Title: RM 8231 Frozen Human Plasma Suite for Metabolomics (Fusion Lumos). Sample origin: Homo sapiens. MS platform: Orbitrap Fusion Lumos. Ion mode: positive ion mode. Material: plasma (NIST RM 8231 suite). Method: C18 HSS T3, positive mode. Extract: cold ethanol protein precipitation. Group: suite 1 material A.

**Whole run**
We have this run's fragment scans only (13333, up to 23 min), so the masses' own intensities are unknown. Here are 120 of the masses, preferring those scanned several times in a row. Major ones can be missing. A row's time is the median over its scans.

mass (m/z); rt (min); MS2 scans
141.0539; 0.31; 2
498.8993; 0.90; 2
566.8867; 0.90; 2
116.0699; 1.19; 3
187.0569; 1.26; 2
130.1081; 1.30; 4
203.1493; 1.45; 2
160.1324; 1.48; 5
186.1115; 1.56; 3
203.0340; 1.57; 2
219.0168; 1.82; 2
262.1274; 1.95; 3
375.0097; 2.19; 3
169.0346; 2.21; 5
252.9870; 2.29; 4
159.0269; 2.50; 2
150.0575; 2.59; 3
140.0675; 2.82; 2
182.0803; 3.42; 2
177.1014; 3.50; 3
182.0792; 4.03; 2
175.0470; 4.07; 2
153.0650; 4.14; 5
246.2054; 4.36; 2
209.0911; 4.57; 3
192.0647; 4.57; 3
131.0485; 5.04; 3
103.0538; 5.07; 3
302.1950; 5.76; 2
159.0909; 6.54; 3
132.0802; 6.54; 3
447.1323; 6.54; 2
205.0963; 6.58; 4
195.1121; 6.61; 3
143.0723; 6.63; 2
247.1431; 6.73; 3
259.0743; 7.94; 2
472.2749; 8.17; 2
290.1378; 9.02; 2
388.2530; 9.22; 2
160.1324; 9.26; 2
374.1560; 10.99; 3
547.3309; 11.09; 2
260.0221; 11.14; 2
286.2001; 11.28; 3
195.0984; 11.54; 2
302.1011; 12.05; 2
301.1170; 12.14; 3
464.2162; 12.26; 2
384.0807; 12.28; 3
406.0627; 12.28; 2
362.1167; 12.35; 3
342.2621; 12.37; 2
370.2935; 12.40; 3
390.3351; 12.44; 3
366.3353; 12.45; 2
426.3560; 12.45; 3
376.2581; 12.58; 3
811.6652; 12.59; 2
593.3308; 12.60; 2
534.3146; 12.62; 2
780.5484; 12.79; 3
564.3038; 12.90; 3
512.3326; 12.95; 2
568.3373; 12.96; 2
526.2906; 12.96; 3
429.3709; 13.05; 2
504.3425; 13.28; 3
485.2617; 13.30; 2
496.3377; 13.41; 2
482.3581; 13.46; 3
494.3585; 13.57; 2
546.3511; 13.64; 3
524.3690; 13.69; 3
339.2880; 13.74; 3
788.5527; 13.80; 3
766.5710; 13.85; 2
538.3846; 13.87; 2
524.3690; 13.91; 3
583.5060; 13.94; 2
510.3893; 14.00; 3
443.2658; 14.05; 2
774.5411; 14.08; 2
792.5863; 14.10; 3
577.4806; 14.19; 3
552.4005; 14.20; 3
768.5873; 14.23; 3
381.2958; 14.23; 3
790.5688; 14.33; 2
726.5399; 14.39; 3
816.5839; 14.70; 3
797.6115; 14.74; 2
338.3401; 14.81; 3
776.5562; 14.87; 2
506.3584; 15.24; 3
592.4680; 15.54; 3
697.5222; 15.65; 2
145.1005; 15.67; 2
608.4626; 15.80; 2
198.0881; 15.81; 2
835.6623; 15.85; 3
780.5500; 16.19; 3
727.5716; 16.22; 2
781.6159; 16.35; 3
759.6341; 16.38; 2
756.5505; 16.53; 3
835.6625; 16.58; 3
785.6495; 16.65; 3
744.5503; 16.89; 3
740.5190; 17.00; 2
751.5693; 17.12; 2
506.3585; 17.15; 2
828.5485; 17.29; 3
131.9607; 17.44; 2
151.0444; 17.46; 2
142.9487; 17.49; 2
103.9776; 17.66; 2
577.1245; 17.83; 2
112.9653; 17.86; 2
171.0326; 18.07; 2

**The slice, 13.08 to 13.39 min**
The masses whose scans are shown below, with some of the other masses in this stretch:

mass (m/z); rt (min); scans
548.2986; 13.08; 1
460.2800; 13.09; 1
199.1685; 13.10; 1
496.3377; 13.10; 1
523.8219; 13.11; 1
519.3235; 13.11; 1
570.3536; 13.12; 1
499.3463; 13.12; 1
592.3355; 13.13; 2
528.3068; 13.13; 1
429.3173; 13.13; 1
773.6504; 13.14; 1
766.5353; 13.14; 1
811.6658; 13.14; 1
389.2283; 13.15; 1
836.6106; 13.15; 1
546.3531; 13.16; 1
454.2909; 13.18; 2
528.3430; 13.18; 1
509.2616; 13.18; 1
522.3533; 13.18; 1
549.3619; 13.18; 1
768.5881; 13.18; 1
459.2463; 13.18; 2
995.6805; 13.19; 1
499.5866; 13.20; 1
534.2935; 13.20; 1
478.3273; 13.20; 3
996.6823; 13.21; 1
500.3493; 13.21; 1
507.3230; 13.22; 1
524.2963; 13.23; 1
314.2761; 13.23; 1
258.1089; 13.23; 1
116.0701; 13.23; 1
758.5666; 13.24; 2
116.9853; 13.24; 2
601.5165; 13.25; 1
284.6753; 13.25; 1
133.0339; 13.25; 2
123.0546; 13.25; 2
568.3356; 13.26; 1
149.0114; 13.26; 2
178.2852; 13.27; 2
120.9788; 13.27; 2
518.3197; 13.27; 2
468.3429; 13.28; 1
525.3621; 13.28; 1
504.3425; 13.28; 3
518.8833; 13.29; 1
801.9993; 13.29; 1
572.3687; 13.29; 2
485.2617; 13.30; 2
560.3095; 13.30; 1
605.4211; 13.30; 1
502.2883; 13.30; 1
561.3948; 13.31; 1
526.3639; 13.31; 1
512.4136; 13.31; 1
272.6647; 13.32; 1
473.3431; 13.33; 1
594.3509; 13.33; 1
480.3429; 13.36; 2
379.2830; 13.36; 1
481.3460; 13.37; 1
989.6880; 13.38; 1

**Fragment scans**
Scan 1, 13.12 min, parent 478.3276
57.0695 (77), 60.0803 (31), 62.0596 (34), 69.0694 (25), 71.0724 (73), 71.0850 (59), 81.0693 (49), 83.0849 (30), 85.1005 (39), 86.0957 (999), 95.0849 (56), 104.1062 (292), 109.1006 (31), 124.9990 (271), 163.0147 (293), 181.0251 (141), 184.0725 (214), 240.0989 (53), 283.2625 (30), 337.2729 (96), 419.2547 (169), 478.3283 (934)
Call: Likely the lipid LPC 16:0 (C24H50NO7P, [M+H-H2O]+).
Peaks:
  57.0695 C4H9+
  71.0850 C5H11+
  81.0693 C6H9+
  86.0957 C5H12N+
  95.0849 C7H11+
  104.1062 C5H14NO+
  124.9990 C2H6O4P+
  163.0147 C5H8O4P+
  181.0251 C5H10O5P+
  184.0725 C5H15NO4P+
  478.3283 C24H49NO6P+ precursor

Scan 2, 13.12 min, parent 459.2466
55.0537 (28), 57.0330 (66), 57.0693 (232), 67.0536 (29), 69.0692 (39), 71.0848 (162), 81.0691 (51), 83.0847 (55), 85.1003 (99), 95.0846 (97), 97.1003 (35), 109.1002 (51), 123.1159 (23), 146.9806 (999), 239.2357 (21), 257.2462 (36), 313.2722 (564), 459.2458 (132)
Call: Best ion formula, uncertain: C21H41NaO7P+.
Peaks:
  57.0330 C3H5O+
  57.0693 C4H9+
  71.0848 C5H11+
  81.0691 C6H9+
  83.0847 C6H11+
  85.1003 C6H13+
  95.0846 C7H11+
  109.1002 C8H13+
  146.9806 C2H5NaO4P+
  313.2722 C19H37O3+ (loss of C2H4NaO4P)
  459.2458 C21H41NaO7P+ precursor
Chance of each structure for C21H41O7P [M+Na]+:
  CCCCCCCCCCCCCCCC(=O)OCC(O)COP1(=O)OCCO1 (in silico) (0.12)
  other (0.88)

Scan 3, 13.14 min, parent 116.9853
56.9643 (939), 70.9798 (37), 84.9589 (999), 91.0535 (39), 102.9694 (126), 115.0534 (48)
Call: Reads as inorganic or metal-containing ion.

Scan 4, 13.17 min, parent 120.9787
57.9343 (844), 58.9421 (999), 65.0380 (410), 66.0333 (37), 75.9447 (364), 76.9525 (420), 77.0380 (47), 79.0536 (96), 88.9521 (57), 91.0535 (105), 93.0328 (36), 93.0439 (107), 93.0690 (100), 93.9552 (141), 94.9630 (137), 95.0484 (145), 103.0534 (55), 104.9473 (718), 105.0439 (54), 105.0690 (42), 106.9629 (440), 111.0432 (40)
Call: Reads as inorganic or metal-containing ion.

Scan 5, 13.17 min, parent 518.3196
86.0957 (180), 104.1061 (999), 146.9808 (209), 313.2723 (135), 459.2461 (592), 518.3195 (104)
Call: Lipid LPC 16:0 (C24H50NO7P, [M+Na]+), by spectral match.
Peaks:
  86.0957 C5H12N+
  104.1061 C5H14NO+
  146.9808 C2H5NaO4P+
  313.2723 C19H37O3+
  459.2461 C21H41NaO7P+ (loss of C3H9N)
  518.3195 C24H50NNaO7P+ precursor

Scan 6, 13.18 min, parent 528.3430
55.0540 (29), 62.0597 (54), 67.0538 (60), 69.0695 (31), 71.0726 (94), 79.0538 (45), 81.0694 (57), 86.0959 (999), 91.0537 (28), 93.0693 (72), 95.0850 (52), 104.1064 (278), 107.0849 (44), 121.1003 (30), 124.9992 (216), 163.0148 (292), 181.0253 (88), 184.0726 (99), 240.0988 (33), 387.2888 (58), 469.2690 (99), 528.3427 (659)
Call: Best ion formula, uncertain: C28H51NO6P+.
Peaks:
  62.0597 C2H8NO+
  67.0538 C5H7+
  79.0538 C6H7+
  81.0694 C6H9+
  86.0959 C5H12N+
  93.0693 C7H9+
  95.0850 C7H11+
  104.1064 C5H14NO+
  107.0849 C8H11+
  124.9992 C2H6O4P+
  163.0148 C5H8O4P+
  181.0253 C5H10O5P+
  184.0726 C5H15NO4P+
  469.2690 C25H42O6P+ (loss of C3H9N)
  528.3427 C28H51NO6P+ precursor

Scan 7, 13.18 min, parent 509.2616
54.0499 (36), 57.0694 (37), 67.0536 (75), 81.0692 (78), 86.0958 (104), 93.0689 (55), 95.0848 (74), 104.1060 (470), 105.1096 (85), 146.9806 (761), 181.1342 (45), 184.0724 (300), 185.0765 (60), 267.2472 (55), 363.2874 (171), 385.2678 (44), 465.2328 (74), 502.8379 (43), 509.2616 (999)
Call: Small ions: 104.1060 C5H14NO+, 95.0848 C7H11+, 93.0689 C7H9+, 86.0958 C5H12N+, 81.0692 C6H9+, 67.0536 C5H7+. No confident formula. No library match.

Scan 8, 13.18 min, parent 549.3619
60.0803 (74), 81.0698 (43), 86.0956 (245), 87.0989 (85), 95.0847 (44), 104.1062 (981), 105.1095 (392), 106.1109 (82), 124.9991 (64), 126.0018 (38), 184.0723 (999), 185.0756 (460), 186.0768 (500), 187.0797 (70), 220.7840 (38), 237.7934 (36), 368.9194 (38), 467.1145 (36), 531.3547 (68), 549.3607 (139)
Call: Best ion formula, uncertain: C27H54N2O7P+. This ion alone may not settle the call.
Peaks:
  60.0803 C3H10N+
  81.0698 C6H9+
  86.0956 C5H12N+
  95.0847 C7H11+
  104.1062 C5H14NO+
  124.9991 C2H6O4P+
  184.0723 C5H15NO4P+
  186.0768 C11H10N2O+•
  549.3607 C27H54N2O7P+ precursor

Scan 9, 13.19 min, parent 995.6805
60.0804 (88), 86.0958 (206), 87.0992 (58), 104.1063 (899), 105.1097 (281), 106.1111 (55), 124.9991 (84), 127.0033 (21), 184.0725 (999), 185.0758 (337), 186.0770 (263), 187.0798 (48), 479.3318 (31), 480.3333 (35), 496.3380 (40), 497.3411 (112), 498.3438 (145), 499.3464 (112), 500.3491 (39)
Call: Small ions: 104.1063 C5H14NO+, 86.0958 C5H12N+, 60.0804 C3H10N+. No confident formula. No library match.

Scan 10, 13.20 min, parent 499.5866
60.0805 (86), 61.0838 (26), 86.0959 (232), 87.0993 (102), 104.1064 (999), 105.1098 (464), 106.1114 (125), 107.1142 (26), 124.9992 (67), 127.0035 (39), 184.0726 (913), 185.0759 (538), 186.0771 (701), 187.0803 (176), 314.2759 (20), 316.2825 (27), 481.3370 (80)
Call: Small ions: 104.1064 C5H14NO+, 86.0959 C5H12N+, 60.0805 C3H10N+. No confident formula. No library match.

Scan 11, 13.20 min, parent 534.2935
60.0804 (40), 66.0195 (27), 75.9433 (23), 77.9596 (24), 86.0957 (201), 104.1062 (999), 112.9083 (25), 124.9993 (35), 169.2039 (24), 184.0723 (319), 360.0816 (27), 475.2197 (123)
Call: Comes out with scan 5, and the two masses fit one molecule, C24H50NO7P, as [M+Na]+ there and [M+K]+ here. Likely the lipid LPC 16:0 (C24H50NO7P, [M+K]+).
Peaks:
  60.0804 C3H10N+
  86.0957 C5H12N+
  104.1062 C5H14NO+
  475.2197 C21H41KO7P+ (loss of C3H9N)

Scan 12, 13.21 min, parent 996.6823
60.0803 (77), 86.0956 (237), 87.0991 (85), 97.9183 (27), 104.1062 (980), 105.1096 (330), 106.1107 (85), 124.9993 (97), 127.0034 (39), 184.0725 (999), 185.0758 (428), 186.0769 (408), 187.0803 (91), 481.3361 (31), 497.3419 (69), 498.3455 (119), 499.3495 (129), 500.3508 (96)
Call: Small ions: 104.1062 C5H14NO+, 86.0956 C5H12N+, 60.0803 C3H10N+. No confident formula. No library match.

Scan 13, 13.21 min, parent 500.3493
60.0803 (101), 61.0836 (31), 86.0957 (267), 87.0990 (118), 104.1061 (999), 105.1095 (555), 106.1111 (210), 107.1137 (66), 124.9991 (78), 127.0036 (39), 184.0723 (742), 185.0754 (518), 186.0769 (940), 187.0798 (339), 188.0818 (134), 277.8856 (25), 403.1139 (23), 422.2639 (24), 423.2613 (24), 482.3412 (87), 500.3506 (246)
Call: Small ions: 104.1061 C5H14NO+, 86.0957 C5H12N+, 60.0803 C3H10N+. No confident formula. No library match.

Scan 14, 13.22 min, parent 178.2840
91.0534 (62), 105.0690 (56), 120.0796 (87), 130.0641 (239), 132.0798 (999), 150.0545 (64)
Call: No confident formula. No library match.

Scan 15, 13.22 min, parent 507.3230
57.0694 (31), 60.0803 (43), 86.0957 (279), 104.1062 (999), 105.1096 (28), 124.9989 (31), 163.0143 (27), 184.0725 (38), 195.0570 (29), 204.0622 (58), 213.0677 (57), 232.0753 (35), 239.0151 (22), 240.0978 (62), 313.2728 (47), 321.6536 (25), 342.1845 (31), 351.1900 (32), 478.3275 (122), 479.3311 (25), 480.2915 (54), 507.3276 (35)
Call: Small ions: 104.1062 C5H14NO+, 86.0957 C5H12N+. No confident formula. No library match.

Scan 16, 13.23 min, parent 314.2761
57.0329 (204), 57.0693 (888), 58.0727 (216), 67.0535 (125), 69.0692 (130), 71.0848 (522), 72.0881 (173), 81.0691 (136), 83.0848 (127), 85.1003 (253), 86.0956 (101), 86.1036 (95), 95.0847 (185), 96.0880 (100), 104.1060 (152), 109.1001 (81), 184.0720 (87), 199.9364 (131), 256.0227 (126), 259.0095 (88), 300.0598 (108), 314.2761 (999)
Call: Small ions: 109.1001 C8H13+, 104.1060 C5H14NO+, 95.0847 C7H11+, 86.0956 C5H12N+, 85.1003 C6H13+, 83.0848 C6H11+, 81.0691 C6H9+, 71.0848 C5H11+, 69.0692 C5H9+, 67.0535 C5H7+, 57.0693 C4H9+, 57.0329 C3H5O+. No confident formula. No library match.

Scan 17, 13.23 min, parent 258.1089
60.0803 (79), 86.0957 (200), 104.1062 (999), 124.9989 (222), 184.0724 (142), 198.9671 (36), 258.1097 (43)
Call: Ion formula C8H21NO6P+; adduct and structure open.
Peaks:
  60.0803 C3H10N+ (loss of C5H11O6P)
  86.0957 C5H12N+ (loss of C3H9O6P)
  104.1062 C5H14NO+ (loss of C3H7O5P)
  124.9989 C2H6O4P+ (loss of C6H15NO2)
  184.0724 C5H15NO4P+ (loss of C3H6O2)
  258.1097 C8H21NO6P+ precursor

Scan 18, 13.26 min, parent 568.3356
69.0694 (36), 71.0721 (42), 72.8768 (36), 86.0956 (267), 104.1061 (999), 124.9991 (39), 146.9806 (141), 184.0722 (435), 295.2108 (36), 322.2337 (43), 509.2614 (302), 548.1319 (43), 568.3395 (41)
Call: Likely formula C28H52NO7P ([M+Na]+, ion C28H52NNaO7P+).
Peaks:
  86.0956 C5H12N+
  104.1061 C5H14NO+
  146.9806 C2H5NaO4P+
  322.2337 C17H33NNaO3+
  509.2614 C25H43NaO7P+ (loss of C3H9N)
  568.3395 C28H52NNaO7P+ precursor

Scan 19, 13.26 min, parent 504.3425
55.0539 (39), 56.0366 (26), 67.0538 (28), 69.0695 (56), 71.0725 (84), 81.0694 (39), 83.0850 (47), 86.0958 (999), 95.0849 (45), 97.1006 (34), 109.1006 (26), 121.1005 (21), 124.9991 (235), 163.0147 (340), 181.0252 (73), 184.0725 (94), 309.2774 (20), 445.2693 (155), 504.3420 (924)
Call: Best ion formula, uncertain: C26H51NO6P+.
Peaks:
  69.0695 C5H9+
  83.0850 C6H11+
  86.0958 C5H12N+
  95.0849 C7H11+
  124.9991 C2H6O4P+
  163.0147 C5H8O4P+
  181.0252 C5H10O5P+
  184.0725 C5H15NO4P+
  445.2693 C23H42O6P+ (loss of C3H9N)
  504.3420 C26H51NO6P+ precursor

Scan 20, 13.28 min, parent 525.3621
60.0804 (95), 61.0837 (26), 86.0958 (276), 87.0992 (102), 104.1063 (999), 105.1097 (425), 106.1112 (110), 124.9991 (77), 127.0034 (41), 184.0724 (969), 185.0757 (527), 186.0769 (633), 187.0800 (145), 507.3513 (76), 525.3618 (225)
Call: Level 4: C25H53N2O7P | [M+H]+.
Peaks:
  60.0804 C3H10N+
  86.0958 C5H12N+
  104.1063 C5H14NO+
  124.9991 C2H6O4P+
  184.0724 C5H15NO4P+
  186.0769 C11H10N2O+•
  507.3513 C25H52N2O6P+ (loss of H2O)
  525.3618 C25H54N2O7P+ precursor

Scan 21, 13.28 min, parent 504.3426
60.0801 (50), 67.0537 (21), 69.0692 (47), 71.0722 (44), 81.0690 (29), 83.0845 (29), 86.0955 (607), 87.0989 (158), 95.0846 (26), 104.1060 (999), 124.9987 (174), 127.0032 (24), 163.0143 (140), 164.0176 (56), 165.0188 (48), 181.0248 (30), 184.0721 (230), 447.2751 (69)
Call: Best ion formula, uncertain: C26H51NO6P+.
Peaks:
  60.0801 C3H10N+
  69.0692 C5H9+
  86.0955 C5H12N+
  104.1060 C5H14NO+
  124.9987 C2H6O4P+
  163.0143 C5H8O4P+
  184.0721 C5H15NO4P+

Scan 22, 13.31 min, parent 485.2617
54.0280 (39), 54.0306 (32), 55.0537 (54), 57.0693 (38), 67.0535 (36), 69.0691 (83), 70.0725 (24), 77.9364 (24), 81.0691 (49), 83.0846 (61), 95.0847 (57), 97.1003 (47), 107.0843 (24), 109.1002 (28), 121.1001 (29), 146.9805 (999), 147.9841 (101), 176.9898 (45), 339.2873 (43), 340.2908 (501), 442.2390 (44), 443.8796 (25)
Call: Best ion formula, uncertain: C23H43NaO7P+.
Peaks:
  55.0537 C4H7+
  69.0691 C5H9+
  81.0691 C6H9+
  83.0846 C6H11+
  95.0847 C7H11+
  97.1003 C7H13+
  146.9805 C2H5NaO4P+
  339.2873 C21H39O3+ (loss of C2H4NaO4P)
Chance of each structure for C23H43O7P [M+Na]+:
  CCCCCCCCC=CCCCCCCCC(=O)OCC(O)COP1(=O)OCCO1 (in silico) (0.12)
  other (0.88)

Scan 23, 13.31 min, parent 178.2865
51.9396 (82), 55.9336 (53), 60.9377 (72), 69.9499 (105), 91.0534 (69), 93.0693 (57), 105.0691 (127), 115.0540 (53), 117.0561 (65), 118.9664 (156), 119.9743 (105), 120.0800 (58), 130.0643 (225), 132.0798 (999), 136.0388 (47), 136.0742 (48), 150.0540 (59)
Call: No confident formula. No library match.

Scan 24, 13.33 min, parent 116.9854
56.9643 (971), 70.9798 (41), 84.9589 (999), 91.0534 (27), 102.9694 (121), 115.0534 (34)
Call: Reads as inorganic or metal-containing ion.

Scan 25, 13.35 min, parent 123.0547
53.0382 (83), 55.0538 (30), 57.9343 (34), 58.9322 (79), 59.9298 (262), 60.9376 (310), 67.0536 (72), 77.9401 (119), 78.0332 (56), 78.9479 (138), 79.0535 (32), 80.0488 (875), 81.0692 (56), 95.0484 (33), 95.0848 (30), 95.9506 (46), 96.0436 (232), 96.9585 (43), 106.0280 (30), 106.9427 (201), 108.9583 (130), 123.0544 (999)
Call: [M+H]+ of C6H6N2O: Nicotinamide, NC(=O)c1cccnc1.

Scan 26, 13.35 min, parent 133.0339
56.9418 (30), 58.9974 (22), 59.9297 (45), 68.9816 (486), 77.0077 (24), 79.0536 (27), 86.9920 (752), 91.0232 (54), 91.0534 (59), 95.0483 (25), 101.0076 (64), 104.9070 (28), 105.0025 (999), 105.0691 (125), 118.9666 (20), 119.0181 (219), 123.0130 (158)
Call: Likely magnesium adduct ion: MgC3H9O4+.

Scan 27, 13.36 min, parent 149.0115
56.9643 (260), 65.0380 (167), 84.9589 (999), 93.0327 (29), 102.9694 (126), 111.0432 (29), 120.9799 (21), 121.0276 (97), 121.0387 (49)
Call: Likely calcium adduct ion: CaC3H9O4+. This scan alone may not settle the call.

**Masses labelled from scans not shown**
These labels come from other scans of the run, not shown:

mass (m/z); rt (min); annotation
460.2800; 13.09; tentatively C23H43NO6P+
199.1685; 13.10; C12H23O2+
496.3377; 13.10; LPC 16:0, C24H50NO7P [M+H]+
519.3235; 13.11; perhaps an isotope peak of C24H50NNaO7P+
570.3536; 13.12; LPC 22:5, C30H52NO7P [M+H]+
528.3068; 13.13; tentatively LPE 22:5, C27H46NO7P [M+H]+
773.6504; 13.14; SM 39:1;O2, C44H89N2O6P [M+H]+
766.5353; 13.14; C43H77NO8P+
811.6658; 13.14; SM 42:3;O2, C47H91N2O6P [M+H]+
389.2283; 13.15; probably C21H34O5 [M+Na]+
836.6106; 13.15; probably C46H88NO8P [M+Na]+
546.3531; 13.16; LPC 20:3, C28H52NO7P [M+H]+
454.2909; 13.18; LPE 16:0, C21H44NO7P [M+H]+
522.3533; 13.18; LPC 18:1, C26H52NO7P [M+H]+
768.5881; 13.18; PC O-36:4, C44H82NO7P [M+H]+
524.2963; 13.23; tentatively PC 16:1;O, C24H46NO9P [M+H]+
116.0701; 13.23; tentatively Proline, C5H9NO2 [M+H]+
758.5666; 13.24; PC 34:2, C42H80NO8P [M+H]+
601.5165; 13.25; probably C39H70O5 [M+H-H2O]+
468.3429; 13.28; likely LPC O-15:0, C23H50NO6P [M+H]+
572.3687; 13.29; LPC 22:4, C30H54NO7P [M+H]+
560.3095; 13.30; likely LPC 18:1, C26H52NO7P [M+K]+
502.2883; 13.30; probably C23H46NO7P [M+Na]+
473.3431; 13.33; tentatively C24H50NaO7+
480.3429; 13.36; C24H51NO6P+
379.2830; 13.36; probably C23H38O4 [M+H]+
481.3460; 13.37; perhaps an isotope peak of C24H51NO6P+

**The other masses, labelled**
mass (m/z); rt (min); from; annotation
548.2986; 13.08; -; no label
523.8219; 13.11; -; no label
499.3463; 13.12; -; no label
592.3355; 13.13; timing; probably [M+Na]+ of the molecule that gives 570.3536 (LPC 22:5)
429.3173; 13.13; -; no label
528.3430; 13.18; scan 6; tentatively C28H51NO6P+
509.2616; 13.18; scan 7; no label
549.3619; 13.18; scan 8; tentatively C27H54N2O7P+
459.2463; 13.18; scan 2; tentatively C21H41NaO7P+
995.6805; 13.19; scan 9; no label
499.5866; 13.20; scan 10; no label
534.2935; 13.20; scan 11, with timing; probably [M+K]+ of the molecule that gives 518.3197 (putatively LPC 16:0)
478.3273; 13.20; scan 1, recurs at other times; likely LPC 16:0, C24H50NO7P [M+H-H2O]+ (perhaps background, or a peak's tail)
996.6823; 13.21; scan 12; no label
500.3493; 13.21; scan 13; no label
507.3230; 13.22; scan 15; no label
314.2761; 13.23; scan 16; no label
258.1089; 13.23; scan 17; C8H21NO6P+
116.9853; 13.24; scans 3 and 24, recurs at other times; probably an inorganic or metal-containing ion (perhaps background, or a peak's tail)
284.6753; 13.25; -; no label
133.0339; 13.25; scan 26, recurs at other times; probably a magnesium adduct ion (perhaps background, or a peak's tail)
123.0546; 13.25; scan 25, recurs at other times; likely Nicotinamide, C6H6N2O [M+H]+ (perhaps background, or a peak's tail)
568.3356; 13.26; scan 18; probably C28H52NO7P [M+Na]+
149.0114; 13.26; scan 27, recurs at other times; probably a calcium adduct ion (perhaps background, or a peak's tail)
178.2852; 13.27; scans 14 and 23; no label
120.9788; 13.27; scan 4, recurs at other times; probably an inorganic or metal-containing ion (perhaps background, or a peak's tail)
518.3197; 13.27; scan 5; putatively LPC 16:0, C24H50NO7P [M+Na]+
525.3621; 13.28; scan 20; probably C25H53N2O7P [M+H]+
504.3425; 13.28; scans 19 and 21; tentatively C26H51NO6P+
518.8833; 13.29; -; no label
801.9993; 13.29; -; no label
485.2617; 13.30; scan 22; tentatively C23H43NaO7P+
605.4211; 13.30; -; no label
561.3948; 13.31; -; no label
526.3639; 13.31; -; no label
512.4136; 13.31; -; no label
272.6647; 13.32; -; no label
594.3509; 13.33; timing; probably [M+Na]+ of the molecule that gives 572.3687 (LPC 22:4)
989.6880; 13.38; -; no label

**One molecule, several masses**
- At 13.12 min, 2 masses probably come from one molecule, LPC 22:5 (C30H52NO7P): 570.3536 [M+H]+ and 592.3355 [M+Na]+.
- At 13.27 min, 2 masses probably come from one molecule, putatively LPC 16:0 (C24H50NO7P): 518.3197 [M+Na]+ and 534.2935 [M+K]+.
- At 13.29 min, 2 masses probably come from one molecule, LPC 22:4 (C30H54NO7P): 572.3687 [M+H]+ and 594.3509 [M+Na]+.